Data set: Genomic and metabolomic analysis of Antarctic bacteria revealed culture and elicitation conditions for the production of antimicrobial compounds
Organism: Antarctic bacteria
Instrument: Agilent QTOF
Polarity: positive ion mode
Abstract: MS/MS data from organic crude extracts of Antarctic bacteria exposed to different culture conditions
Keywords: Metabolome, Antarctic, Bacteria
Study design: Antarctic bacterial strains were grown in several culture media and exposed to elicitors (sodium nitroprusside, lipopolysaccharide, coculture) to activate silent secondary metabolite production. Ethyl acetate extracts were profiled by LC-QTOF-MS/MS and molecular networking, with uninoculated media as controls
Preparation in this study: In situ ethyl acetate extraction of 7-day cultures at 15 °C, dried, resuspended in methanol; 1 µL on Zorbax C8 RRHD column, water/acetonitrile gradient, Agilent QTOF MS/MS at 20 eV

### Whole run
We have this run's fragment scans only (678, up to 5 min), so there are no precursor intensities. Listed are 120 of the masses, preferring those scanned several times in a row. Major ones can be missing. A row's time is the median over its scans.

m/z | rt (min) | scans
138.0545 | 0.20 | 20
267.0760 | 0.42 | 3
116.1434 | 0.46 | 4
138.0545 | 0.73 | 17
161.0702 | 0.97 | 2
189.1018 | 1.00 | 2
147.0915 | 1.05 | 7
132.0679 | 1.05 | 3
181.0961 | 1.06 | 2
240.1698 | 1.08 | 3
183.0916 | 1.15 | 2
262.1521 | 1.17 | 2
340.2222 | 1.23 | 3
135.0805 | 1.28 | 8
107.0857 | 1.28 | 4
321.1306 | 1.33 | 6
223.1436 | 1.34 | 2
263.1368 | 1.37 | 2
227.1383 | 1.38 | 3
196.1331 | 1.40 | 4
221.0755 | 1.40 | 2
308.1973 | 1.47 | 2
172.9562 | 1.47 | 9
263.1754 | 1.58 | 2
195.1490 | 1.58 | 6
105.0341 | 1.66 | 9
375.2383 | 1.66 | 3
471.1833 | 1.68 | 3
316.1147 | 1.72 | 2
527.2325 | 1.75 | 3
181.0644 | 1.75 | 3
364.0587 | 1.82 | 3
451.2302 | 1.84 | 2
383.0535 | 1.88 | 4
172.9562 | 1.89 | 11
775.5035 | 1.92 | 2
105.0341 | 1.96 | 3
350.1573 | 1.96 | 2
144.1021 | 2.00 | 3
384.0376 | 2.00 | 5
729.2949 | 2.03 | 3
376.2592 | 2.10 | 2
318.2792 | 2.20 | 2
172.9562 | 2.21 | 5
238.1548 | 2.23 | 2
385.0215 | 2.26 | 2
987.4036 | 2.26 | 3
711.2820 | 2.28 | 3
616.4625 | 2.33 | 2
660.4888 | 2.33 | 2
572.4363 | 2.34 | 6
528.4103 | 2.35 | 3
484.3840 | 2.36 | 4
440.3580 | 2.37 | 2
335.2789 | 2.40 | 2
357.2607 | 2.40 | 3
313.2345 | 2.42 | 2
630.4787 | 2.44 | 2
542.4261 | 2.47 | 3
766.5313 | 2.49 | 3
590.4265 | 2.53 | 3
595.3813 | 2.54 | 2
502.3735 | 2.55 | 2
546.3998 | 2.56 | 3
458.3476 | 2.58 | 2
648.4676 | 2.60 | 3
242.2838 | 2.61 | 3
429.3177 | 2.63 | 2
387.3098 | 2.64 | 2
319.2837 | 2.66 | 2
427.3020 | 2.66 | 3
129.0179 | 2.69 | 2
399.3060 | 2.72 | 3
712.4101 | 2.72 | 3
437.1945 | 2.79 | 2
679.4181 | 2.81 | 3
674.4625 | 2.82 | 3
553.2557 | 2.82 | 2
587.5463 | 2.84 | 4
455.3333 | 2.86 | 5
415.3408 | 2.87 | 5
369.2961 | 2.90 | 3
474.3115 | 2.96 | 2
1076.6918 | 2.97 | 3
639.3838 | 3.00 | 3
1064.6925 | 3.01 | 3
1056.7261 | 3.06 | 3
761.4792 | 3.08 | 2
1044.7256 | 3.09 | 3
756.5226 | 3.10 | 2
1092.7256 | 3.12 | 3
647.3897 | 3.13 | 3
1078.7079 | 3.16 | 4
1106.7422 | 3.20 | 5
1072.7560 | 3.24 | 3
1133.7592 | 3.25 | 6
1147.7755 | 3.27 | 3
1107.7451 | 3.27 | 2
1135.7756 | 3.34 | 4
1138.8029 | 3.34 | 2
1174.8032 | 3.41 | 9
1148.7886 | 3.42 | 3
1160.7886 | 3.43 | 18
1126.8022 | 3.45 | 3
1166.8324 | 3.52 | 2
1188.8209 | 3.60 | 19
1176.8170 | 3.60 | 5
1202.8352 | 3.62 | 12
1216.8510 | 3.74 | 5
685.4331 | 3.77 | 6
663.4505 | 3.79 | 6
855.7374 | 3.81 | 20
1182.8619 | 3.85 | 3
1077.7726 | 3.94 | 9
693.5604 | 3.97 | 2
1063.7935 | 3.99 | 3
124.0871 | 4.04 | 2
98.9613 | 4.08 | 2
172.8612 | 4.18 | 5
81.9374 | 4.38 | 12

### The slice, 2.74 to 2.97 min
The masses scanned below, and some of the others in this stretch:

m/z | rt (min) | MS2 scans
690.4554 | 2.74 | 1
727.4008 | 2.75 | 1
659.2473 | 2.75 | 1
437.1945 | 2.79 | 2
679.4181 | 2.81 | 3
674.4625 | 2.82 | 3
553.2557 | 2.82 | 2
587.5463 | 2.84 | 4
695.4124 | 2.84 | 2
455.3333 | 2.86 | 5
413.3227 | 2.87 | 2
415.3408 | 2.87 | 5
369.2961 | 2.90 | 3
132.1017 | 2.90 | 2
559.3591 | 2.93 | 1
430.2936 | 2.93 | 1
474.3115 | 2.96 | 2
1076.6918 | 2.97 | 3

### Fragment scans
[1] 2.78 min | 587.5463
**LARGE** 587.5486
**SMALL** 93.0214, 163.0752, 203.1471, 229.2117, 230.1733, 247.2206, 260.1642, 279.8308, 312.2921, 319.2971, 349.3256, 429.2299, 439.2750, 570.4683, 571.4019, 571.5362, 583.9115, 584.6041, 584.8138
Composition C36H72N2NaO2+; not identified further. This ion alone may not settle the call.

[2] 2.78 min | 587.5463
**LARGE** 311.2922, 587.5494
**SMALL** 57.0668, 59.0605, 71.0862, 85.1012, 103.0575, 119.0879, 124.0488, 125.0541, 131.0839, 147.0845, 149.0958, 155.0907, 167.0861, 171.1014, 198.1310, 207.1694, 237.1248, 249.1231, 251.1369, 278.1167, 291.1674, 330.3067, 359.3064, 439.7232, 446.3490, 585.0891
Composition C36H72N2NaO2+; not identified further. This ion alone may not settle the call.

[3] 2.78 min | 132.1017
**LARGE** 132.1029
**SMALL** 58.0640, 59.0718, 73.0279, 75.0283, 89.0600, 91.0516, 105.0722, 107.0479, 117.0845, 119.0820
Composition C6H14NO2+; not identified further.
Annotated peaks: 132.1029 precursor | 89.0600 C4H9O2+ loss of C2H5N | 73.0279 C3H5O2+ loss of C3H9N | 58.0640 C3H8N+ loss of C3H6O2
Candidates for C6H14NO2 [M]+, with the chance of each: (2-hydroxy-3-oxopropyl)-trimethylazanium, C[N+](C)(C)CC(O)C=O (0.07) | (2-methoxy-2-oxoethyl)-trimethylazanium, COC(=O)C[N+](C)(C)C (0.07) | acetyloxymethyl(trimethyl)azanium, CC(=O)OC[N+](C)(C)C (0.07) | not listed (0.79)

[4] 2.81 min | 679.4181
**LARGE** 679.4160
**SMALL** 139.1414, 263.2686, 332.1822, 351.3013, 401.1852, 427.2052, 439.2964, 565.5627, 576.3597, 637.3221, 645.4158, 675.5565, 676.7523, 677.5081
Tentatively CC(C)(C)c1cc(CCC(=O)OCC(CO)(CO)COC(=O)CCc2cc(C(C)(C)C)c(O)c(C(C)(C)C)c2)cc(C(C)(C)C)c1O (C39H60O8, [M+Na]+). This ion alone may not settle the call.
Annotated peaks: 679.4160 precursor | 439.2964 C30H40NaO+ | 427.2052 C23H32NaO6+

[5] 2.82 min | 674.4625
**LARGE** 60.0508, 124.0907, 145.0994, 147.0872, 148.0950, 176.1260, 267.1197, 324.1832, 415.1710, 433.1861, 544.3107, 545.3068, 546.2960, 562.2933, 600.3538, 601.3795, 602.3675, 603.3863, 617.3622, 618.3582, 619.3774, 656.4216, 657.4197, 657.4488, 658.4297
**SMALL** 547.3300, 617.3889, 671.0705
Comes out with scan 4, and together they fit one molecule, C39H60O8, as [M+Na]+ there and [M+NH4]+ here. That would make the ion C39H64NO8+.

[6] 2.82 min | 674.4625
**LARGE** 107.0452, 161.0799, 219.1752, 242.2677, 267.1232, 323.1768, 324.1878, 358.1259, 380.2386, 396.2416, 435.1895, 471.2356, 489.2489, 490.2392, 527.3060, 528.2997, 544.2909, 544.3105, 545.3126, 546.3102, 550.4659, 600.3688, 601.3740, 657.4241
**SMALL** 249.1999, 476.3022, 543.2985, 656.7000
Elutes with scan 4, and the two masses fit one molecule, C39H60O8, as [M+Na]+ there and [M+NH4]+ here. So this ion is probably C39H64NO8+.
Annotated peaks: 601.3740 C35H53O8+ loss of C4H11N | 545.3126 C31H45O8+ loss of C8H19N | 490.2392 C26H36NO8+ loss of C13H28 | 489.2489 C27H37O8+ loss of C12H27N | 476.3022 C27H42NO6+ loss of C12H22O2 | 358.1259 C19H20NO6+ | 323.1768 C25H23+ | 267.1232 C14H19O5+ | 219.1752 C15H23O+ | 161.0799 C7H13O4+

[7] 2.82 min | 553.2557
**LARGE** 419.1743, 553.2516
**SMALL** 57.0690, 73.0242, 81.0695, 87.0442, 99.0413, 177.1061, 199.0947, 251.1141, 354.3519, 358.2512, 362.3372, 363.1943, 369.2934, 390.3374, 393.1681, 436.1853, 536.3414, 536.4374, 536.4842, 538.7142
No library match. No confident formula. Small ions: 87.0442 C4H7O2+, 57.0690 C4H9+.

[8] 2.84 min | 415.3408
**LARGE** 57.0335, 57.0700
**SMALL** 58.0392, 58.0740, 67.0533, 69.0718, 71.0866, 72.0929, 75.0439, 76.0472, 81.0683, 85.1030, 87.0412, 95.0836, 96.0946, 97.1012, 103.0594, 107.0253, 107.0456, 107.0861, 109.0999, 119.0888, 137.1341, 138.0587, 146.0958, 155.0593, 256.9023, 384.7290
Likely formula C24H46O5 ([M+H]+, ion C24H47O5+). Class: Glycerolipids.
Annotated peaks: 109.0999 C8H13+ | 107.0861 C8H11+ | 97.1012 C7H13+ | 81.0683 C6H9+ | 75.0439 C3H7O2+ | 71.0866 C5H11+ | 67.0533 C5H7+ | 57.0700 C4H9+ | 57.0335 C3H5O+
Candidates for C24H48O6 [M+H-H2O]+, with the chance of each: 3-(2,3-Dihydroxypropoxy)-2-hydroxypropyl stearate, CCCCCCCCCCCCCCCCCC(=O)OCC(O)COCC(O)CO (0.11) | [2-(2,3-dihydroxypropoxy)-3-hydroxypropyl] octadecanoate, CCCCCCCCCCCCCCCCCC(=O)OCC(CO)OCC(O)CO (0.03) | not listed (0.86)

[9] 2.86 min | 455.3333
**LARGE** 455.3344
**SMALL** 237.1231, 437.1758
Ion formula probably C24H48NaO6+. This scan alone may not settle the call.

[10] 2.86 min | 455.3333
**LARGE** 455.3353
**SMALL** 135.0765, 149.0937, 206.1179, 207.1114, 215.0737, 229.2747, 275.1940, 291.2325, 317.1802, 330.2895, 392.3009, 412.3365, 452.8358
Ion formula probably C24H48NaO6+. This scan alone may not settle the call.

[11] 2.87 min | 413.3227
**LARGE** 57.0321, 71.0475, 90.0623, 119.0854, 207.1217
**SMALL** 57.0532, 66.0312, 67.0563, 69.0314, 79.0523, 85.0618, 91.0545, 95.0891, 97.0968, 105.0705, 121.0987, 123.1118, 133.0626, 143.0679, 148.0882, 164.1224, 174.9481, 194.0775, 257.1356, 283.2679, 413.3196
Composition C24H45O5+; not identified further. This scan alone may not settle the call.
Annotated peaks: 257.1356 C13H21O5+ loss of C11H24 | 207.1217 C9H19O5+ | 119.0854 C9H11+ | 91.0545 C7H7+ | 79.0523 C6H7+ | 71.0475 C4H7O+ | 57.0321 C3H5O+

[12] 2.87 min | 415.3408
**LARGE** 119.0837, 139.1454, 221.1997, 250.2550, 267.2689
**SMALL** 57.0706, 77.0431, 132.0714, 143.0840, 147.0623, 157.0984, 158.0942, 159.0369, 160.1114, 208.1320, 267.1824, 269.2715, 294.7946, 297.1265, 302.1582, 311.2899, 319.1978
Ion formula probably C24H47O5+. This scan alone may not settle the call.
Annotated peaks: 267.2689 C18H35O+ loss of C6H12O4 | 143.0840 C11H11+ | 119.0837 C9H11+ | 57.0706 C4H9+

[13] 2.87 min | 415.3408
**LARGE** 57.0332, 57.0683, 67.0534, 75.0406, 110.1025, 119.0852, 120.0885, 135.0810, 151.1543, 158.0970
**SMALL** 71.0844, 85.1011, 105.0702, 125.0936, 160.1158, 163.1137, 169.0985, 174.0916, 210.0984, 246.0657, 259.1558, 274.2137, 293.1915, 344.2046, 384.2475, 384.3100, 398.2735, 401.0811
Ion formula probably C24H47O5+. This scan alone may not settle the call.

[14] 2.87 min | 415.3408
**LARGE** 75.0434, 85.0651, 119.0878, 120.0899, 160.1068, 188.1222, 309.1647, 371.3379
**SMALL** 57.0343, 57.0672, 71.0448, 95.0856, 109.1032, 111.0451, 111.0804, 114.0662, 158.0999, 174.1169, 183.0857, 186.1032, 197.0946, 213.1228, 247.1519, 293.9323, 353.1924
Ion formula probably C24H47O5+. This scan alone may not settle the call. Some main peaks are unassigned, so the spectrum may be mixed.

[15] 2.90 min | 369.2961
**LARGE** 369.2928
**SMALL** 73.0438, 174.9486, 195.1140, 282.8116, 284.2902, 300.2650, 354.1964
Likely siloxane background ion. This scan alone may not settle the call.

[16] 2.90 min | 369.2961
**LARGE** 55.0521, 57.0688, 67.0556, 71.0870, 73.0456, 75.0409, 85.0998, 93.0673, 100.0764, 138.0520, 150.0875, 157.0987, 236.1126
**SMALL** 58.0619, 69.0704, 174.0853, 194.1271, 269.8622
Likely siloxane background ion. This scan alone may not settle the call.

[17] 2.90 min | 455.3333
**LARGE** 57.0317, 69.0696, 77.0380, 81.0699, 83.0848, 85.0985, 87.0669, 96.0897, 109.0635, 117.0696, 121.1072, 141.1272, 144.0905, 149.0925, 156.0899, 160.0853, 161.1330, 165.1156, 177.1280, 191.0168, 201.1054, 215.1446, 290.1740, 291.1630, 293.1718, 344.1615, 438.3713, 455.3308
Ion formula probably C24H48NaO6+. This scan alone may not settle the call.
Annotated peaks: 455.3308 precursor | 177.1280 C12H17O+ | 161.1330 C12H17+ | 149.0925 C8H14NaO+ | 141.1272 C9H17O+ | 117.0696 C9H9+ | 83.0848 C6H11+ | 81.0699 C6H9+ | 77.0380 C6H5+ | 69.0696 C5H9+ | 57.0317 C3H5O+

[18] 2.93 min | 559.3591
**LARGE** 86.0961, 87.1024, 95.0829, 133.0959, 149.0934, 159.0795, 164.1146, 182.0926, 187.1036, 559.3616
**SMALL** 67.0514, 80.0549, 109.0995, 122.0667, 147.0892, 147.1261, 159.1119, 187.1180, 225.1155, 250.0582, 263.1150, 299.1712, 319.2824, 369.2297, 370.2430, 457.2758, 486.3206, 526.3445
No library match. No confident formula. Small ions: 86.0961 C5H12N+.

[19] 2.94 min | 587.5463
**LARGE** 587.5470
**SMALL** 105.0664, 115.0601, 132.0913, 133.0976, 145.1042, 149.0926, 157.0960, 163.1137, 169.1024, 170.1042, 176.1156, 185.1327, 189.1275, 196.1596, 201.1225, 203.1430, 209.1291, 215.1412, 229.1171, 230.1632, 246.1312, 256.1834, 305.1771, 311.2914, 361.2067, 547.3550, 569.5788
Ion formula probably C36H72N2NaO2+. This ion alone may not settle the call.

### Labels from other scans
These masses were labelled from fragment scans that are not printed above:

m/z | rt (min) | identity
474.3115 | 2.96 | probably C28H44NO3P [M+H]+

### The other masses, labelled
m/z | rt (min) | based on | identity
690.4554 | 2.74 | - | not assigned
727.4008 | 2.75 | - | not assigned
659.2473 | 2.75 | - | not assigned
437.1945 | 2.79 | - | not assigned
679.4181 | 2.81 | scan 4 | tentatively CC(C)(C)c1cc(CCC(=O)OCC(CO)(CO)COC(=O)CCc2cc(C(C)(C)C)c(O)c(C(C)(C)C)c2)cc(C(C)(C)C)c1O, C39H60O8 [M+Na]+, usually a lab contaminant
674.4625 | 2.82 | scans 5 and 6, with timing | probably [M+NH4]+ of the molecule that gives 679.4181 (C39H60O8), usually a lab contaminant
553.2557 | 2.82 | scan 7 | not assigned
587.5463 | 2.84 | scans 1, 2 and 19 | probably C36H72N2NaO2+
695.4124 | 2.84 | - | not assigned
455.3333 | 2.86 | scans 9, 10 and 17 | tentatively C24H48NaO6+
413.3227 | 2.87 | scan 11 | probably C24H45O5+
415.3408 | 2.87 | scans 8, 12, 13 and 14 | probably C24H46O5 [M+H]+
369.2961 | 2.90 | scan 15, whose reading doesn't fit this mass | not assigned
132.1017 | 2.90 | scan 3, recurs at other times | C6H14NO2+ (perhaps background, or a peak's tail)
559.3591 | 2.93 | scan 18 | not assigned
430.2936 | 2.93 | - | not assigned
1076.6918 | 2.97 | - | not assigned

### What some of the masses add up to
- At 2.81 min, 2 masses probably come from one molecule, tentatively CC(C)(C)c1cc(CCC(=O)OCC(CO)(CO)COC(=O)CCc2cc(C(C)(C)C)c(O)c(C(C)(C)C)c2)cc(C(C)(C)C)c1O (C39H60O8), usually a lab contaminant: 679.4181 [M+Na]+ and 674.4625 [M+NH4]+.